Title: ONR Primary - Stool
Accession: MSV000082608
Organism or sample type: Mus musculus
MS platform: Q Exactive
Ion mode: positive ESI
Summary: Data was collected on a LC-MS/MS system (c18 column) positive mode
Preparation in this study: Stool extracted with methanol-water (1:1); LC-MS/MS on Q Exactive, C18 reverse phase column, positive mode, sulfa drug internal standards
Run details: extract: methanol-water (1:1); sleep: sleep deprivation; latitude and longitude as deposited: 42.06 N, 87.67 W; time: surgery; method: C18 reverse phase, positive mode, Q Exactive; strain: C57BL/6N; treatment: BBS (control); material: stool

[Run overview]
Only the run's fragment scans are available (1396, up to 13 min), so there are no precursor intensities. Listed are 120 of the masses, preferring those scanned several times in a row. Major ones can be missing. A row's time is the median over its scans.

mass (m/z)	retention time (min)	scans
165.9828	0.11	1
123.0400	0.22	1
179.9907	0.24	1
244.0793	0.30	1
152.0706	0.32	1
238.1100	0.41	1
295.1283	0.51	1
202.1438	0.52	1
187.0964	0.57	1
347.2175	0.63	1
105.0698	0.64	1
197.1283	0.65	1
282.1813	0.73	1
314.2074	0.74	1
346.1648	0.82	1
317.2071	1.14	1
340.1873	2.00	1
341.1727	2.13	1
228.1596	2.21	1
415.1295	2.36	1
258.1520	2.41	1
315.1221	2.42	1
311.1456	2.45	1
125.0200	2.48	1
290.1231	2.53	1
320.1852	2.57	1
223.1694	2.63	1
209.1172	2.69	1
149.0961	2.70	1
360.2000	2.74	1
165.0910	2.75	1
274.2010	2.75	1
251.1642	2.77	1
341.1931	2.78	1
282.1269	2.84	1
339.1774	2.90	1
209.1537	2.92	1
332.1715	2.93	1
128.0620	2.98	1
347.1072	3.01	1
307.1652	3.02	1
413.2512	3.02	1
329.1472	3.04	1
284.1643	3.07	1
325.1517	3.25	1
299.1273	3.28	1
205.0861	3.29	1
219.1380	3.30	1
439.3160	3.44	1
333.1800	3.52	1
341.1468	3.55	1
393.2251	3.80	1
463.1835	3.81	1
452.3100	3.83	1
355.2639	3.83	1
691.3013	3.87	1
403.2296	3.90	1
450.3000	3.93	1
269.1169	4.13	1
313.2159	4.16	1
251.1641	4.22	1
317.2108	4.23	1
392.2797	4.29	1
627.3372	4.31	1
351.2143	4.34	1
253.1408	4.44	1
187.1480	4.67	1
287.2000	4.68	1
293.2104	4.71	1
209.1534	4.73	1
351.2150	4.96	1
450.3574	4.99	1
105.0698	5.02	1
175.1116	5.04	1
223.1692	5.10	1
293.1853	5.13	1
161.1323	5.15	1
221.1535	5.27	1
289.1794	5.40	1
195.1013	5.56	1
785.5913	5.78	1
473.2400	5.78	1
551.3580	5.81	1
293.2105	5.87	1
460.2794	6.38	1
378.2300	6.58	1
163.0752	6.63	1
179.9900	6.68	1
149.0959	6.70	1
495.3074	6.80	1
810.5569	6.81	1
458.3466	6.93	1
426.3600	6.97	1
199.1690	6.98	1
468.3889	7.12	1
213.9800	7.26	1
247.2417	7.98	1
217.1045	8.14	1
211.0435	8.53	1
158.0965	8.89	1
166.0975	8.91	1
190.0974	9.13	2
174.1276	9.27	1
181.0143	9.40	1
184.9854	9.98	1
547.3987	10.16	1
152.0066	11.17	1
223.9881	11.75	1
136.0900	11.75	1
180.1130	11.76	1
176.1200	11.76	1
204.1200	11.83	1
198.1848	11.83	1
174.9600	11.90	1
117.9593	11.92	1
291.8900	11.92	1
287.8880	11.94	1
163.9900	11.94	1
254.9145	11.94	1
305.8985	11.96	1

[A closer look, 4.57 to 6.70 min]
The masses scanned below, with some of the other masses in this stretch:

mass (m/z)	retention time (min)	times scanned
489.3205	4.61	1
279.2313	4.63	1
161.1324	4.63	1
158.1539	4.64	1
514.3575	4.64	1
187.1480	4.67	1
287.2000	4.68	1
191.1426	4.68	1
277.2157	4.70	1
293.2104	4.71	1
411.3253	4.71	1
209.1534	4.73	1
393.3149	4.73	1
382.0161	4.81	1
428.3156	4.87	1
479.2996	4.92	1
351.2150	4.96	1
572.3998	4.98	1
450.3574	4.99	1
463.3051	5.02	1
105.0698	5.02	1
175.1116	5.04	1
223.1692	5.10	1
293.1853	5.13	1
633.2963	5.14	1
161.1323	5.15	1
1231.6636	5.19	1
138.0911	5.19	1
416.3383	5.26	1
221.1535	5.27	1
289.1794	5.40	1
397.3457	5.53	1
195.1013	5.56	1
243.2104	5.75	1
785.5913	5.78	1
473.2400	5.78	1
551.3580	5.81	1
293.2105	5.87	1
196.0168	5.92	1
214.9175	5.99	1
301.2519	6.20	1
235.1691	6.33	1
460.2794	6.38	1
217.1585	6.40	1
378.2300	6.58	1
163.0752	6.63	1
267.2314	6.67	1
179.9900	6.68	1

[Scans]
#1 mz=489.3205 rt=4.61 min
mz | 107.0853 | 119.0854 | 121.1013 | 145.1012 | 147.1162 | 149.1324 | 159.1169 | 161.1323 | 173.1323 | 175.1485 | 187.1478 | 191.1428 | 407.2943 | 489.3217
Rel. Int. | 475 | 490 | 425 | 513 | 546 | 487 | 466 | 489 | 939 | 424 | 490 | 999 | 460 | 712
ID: Ion C29H45O6+, likely [M+H]+ of C29H44O6; structure open. Estimated probability 0.91.
Peak formulas, by exact mass:
- 107.0853 C8H11+
- 119.0854 C9H11+
- 121.1013 C9H13+
- 145.1012 C11H13+
- 147.1162 C11H15+
- 149.1324 C11H17+
- 159.1169 C12H15+
- 161.1323 C12H17+
- 173.1323 C13H17+
- 175.1485 C13H19+
- 187.1478 C14H19+
- 191.1428 C13H19O+
- 407.2943 C28H39O2+
- 489.3217 precursor
Chance of each structure for C29H44O6 [M+H]+:
- 0.16 CC1(C)CCC2(C(=O)O)CCC3=C(CCC4C3(C)CCC3C4(C)CC(O)C(O)C3(C)C(=O)O)C2C1
- 0.84 none of these

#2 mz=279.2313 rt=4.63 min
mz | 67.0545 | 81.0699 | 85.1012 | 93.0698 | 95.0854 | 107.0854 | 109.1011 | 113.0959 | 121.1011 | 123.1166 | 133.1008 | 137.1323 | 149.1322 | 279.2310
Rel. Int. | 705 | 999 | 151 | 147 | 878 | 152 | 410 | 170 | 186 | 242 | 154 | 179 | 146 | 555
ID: Composition C18H31O2+; not identified further. Estimated probability 1.00. Class: Fatty Acyls.
Peak formulas, by exact mass:
- 67.0545 C5H7+
- 81.0699 C6H9+
- 85.1012 C6H13+
- 93.0698 C7H9+
- 95.0854 C7H11+
- 107.0854 C8H11+
- 109.1011 C8H13+
- 113.0959 C7H13O+
- 121.1011 C9H13+
- 123.1166 C9H15+
- 133.1008 C10H13+
- 137.1323 C10H17+
- 149.1322 C11H17+
- 279.2310 precursor

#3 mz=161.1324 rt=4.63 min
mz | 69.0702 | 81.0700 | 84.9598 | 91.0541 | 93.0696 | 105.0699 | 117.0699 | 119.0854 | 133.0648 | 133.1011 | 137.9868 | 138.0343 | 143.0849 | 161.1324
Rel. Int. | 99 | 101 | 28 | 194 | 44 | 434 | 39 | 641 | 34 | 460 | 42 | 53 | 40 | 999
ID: Composition C12H17+; not identified further. Estimated probability 1.00.
Peak formulas, by exact mass:
- 69.0702 C5H9+ (loss of C7H8)
- 81.0700 C6H9+ (loss of C6H8)
- 91.0541 C7H7+ (loss of C5H10)
- 93.0696 C7H9+ (loss of C5H8)
- 105.0699 C8H9+ (loss of C4H8)
- 117.0699 C9H9+ (loss of C3H8)
- 119.0854 C9H11+ (loss of C3H6)
- 133.1011 C10H13+ (loss of C2H4)
- 161.1324 precursor

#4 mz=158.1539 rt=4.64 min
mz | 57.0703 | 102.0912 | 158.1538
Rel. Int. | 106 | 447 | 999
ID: Ion C9H20NO+, likely [M+H]+ of C9H19NO; structure open. Estimated probability 0.98.
Peak formulas, by exact mass:
- 57.0703 C4H9+
- 102.0912 C5H12NO+ (loss of C4H8)
- 158.1538 precursor

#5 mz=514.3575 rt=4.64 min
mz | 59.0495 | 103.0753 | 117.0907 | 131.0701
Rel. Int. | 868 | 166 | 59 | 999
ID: Ion C24H52NO10+, likely [M+NH4]+ of C24H48O10; structure open. Estimated probability 0.98.
Peak formulas, by exact mass:
- 59.0495 C3H7O+
- 103.0753 C5H11O2+
- 117.0907 C6H13O2+
- 131.0701 C6H11O3+
Chance of each structure for C24H48O10 [M+NH4]+:
- 0.16 CC(O)COC(C)COC(C)COC(C)COC(C)COC(C)COC(C)COC(C)C(=O)O (in silico)
- 0.08 CC(O)COC(C)COC(C)COC(C)C(=O)OC(C)COC(C)COC(C)COC(C)CO
- 0.04 CC(O)COC(C)COC(C)COC(C)COC(C)COC(C)COC(C)COCCC(=O)O
- 0.72 none of these

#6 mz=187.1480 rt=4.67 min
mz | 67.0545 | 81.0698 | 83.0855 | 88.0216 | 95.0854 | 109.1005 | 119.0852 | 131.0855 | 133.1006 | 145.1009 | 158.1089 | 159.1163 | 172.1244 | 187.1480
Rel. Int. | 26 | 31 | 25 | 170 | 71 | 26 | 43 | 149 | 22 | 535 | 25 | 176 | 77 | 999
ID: Composition C14H19+; not identified further. Estimated probability 1.00.
Peak formulas, by exact mass:
- 67.0545 C5H7+
- 81.0698 C6H9+
- 83.0855 C6H11+
- 95.0854 C7H11+ (loss of C7H8)
- 109.1005 C8H13+ (loss of C6H6)
- 119.0852 C9H11+ (loss of C5H8)
- 131.0855 C10H11+ (loss of C4H8)
- 133.1006 C10H13+ (loss of C4H6)
- 145.1009 C11H13+ (loss of C3H6)
- 159.1163 C12H15+ (loss of C2H4)
- 172.1244 C13H16+•
- 187.1480 precursor

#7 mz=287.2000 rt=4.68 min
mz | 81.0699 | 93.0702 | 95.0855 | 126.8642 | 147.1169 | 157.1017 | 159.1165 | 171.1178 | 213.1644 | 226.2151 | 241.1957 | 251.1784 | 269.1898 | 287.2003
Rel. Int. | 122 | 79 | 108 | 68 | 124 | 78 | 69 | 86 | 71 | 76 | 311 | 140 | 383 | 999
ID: Composition C19H27O2+; not identified further. Estimated probability 1.00.
Peak formulas, by exact mass:
- 81.0699 C6H9+
- 93.0702 C7H9+
- 95.0855 C7H11+
- 147.1169 C11H15+
- 157.1017 C12H13+
- 159.1165 C12H15+
- 213.1644 C16H21+ (loss of C3H6O2)
- 241.1957 C18H25+ (loss of CH2O2)
- 251.1784 C19H23+ (loss of 2 H2O)
- 269.1898 C19H25O+ (loss of H2O)
- 287.2003 precursor

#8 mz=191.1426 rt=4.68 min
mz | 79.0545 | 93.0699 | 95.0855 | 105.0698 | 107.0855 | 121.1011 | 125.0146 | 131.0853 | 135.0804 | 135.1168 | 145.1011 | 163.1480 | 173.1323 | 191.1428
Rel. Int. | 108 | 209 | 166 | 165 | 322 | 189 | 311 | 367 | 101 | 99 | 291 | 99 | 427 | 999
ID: Composition C13H19O+; not identified further. Estimated probability 1.00.
Peak formulas, by exact mass:
- 79.0545 C6H7+
- 93.0699 C7H9+ (loss of C6H10O)
- 95.0855 C7H11+ (loss of C6H8O)
- 105.0698 C8H9+ (loss of C5H10O)
- 107.0855 C8H11+ (loss of C5H8O)
- 121.1011 C9H13+ (loss of C4H6O)
- 131.0853 C10H11+ (loss of C3H8O)
- 135.0804 C9H11O+ (loss of C4H8)
- 135.1168 C10H15+ (loss of C3H4O)
- 145.1011 C11H13+ (loss of C2H6O)
- 163.1480 C12H19+ (loss of CO)
- 173.1323 C13H17+ (loss of H2O)
- 191.1428 precursor

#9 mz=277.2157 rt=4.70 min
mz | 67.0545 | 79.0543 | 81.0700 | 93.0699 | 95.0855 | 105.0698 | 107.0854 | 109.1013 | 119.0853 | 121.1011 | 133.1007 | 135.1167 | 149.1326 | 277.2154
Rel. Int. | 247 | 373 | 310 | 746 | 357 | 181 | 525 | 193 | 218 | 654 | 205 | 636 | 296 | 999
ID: FA 18:3;O, C18H30O3, [M+H-H2O]+ (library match). The places of the oxygens and of any double bond are not determined. (fatty acid).
Peak formulas, by exact mass:
- 67.0545 C5H7+
- 79.0543 C6H7+
- 81.0700 C6H9+
- 93.0699 C7H9+
- 95.0855 C7H11+
- 105.0698 C8H9+
- 107.0854 C8H11+
- 109.1013 C8H13+
- 119.0853 C9H11+
- 121.1011 C9H13+
- 133.1007 C10H13+
- 135.1167 C10H15+
- 149.1326 C11H17+
- 277.2154 precursor

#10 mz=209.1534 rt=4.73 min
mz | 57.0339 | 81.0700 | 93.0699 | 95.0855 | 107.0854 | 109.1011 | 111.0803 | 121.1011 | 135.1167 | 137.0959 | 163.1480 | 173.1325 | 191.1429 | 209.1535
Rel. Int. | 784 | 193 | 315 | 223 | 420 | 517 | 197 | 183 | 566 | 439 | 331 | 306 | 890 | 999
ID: Composition C13H21O2+; not identified further. Estimated probability 1.00.
Peak formulas, by exact mass:
- 57.0339 C3H5O+
- 81.0700 C6H9+
- 93.0699 C7H9+
- 95.0855 C7H11+
- 107.0854 C8H11+
- 109.1011 C8H13+
- 111.0803 C7H11O+ (loss of C6H10O)
- 121.1011 C9H13+ (loss of C4H8O2)
- 135.1167 C10H15+ (loss of C3H6O2)
- 137.0959 C9H13O+ (loss of C4H8O)
- 163.1480 C12H19+ (loss of CH2O2)
- 173.1325 C13H17+ (loss of 2 H2O)
- 191.1429 C13H19O+ (loss of H2O)
- 209.1535 precursor

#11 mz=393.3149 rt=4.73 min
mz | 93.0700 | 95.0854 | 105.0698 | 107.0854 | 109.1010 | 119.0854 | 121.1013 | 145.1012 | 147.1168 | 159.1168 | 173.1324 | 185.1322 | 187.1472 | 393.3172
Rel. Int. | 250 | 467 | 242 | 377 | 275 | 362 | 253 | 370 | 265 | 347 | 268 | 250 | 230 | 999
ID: Composition C28H41O+; not identified further. Estimated probability 0.99.
Peak formulas, by exact mass:
- 93.0700 C7H9+
- 95.0854 C7H11+
- 105.0698 C8H9+
- 107.0854 C8H11+
- 109.1010 C8H13+
- 119.0854 C9H11+
- 121.1013 C9H13+
- 145.1012 C11H13+
- 147.1168 C11H15+
- 159.1168 C12H15+
- 173.1324 C13H17+
- 185.1322 C14H17+
- 187.1472 C14H19+
- 393.3172 precursor

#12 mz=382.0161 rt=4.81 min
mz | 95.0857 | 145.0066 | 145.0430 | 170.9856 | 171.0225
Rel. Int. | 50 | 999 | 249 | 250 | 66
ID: [M+H]+ of C14H11N3O6S2; a weak lead is 5'-Carboxy meloxicam, CN1C(C(=O)Nc2ncc(C(=O)O)s2)=C(O)c2ccccc2S1(=O)=O or something close to it. Estimated probability 0.52.
Peak formulas, by exact mass:
- 145.0066 C4H5N2O2S+
- 170.9856 C5H3N2O3S+
Chance of each structure for C14H11N3O6S2 [M+H]+:
- 0.45 5'-Carboxy meloxicam, CN1C(C(=O)Nc2ncc(C(=O)O)s2)=C(O)c2ccccc2S1(=O)=O
- 0.55 none of these

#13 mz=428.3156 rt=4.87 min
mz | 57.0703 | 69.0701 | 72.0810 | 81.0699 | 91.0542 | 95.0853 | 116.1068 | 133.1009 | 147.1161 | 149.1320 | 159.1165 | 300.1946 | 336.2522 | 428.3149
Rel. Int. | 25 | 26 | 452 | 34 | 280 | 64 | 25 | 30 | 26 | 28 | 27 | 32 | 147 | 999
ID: Composition C27H42NO3+; not identified further. Estimated probability 1.00.
Peak formulas, by exact mass:
- 57.0703 C4H9+
- 69.0701 C5H9+
- 72.0810 C4H10N+
- 81.0699 C6H9+
- 91.0542 C7H7+
- 95.0853 C7H11+
- 116.1068 C6H14NO+
- 133.1009 C10H13+
- 147.1161 C11H15+
- 149.1320 C11H17+
- 159.1165 C12H15+
- 300.1946 C19H26NO2+
- 336.2522 C20H34NO3+ (loss of C7H8)
- 428.3149 precursor

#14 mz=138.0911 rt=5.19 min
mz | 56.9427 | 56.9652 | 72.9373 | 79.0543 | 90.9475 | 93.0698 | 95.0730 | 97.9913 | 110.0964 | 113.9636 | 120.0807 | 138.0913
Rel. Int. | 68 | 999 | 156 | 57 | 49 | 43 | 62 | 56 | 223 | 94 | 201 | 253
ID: Composition C8H12NO+; not identified further. Some main peaks are unassigned, so the spectrum may be mixed.

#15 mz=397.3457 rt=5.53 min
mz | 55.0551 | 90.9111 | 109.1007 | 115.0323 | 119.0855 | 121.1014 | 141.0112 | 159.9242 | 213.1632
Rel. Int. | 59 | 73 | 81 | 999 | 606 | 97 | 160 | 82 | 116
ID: Composition C28H45O+; not identified further. A better scan would help confirm this. Some main peaks are unassigned, so the spectrum may be mixed.

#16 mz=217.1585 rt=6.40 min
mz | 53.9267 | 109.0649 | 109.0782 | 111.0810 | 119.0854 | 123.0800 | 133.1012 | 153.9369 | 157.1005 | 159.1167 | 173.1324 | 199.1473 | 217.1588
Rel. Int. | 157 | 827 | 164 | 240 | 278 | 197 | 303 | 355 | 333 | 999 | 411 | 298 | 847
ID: Composition C15H21O+; not identified further. Estimated probability 0.99.
Peak formulas, by exact mass:
- 109.0649 C7H9O+
- 111.0810 C7H11O+
- 119.0854 C9H11+ (loss of C6H10O)
- 123.0800 C8H11O+ (loss of C7H10)
- 133.1012 C10H13+ (loss of C5H8O)
- 157.1005 C12H13+ (loss of C3H8O)
- 159.1167 C12H15+ (loss of C3H6O)
- 173.1324 C13H17+ (loss of C2H4O)
- 199.1473 C15H19+ (loss of H2O)
- 217.1588 precursor

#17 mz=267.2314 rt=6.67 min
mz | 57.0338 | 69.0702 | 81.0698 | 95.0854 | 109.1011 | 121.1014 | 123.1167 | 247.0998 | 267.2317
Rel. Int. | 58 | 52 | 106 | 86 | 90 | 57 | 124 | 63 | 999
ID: Composition C17H31O2+; not identified further. Estimated probability 0.99.
Peak formulas, by exact mass:
- 57.0338 C3H5O+
- 69.0702 C5H9+
- 81.0698 C6H9+
- 95.0854 C7H11+
- 109.1011 C8H13+
- 121.1014 C9H13+
- 123.1167 C9H15+
- 267.2317 precursor

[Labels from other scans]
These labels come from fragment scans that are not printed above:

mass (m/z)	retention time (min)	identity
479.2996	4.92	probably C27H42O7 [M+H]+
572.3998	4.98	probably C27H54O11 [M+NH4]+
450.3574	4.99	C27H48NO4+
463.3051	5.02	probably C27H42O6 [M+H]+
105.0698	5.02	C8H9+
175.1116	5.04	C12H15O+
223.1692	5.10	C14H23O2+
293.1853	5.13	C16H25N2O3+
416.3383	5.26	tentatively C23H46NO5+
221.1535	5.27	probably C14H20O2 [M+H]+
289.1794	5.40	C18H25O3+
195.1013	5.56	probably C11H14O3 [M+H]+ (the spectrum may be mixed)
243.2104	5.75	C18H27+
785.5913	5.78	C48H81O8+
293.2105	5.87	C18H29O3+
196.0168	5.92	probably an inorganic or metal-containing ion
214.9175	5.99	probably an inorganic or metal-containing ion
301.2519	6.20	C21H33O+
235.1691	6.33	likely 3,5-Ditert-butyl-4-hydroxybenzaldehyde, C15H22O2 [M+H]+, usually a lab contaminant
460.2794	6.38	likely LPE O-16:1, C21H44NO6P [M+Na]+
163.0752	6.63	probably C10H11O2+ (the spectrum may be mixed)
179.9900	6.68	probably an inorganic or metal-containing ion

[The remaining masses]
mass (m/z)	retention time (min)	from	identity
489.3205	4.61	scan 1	probably C29H44O6 [M+H]+
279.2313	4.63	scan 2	C18H31O2+
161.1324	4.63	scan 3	C12H17+
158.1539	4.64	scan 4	probably C9H19NO [M+H]+
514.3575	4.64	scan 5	probably C24H48O10 [M+NH4]+
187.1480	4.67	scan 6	C14H19+
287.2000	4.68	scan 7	C19H27O2+
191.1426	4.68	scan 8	C13H19O+
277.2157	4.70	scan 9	putatively FA 18:3;O, C18H30O3 [M+H-H2O]+
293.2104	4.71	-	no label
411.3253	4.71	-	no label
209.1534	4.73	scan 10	C13H21O2+
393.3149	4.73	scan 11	C28H41O+
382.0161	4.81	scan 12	tentatively 5'-Carboxy meloxicam or an isomer, C14H11N3O6S2 [M+H]+
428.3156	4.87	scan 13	C27H42NO3+
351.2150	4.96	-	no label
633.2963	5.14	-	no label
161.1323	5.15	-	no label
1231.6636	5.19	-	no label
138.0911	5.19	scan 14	probably C8H12NO+ (the spectrum may be mixed)
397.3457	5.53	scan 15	probably C28H45O+ (the spectrum may be mixed)
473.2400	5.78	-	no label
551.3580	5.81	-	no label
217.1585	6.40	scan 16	C15H21O+
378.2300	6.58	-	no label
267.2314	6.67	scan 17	C17H31O2+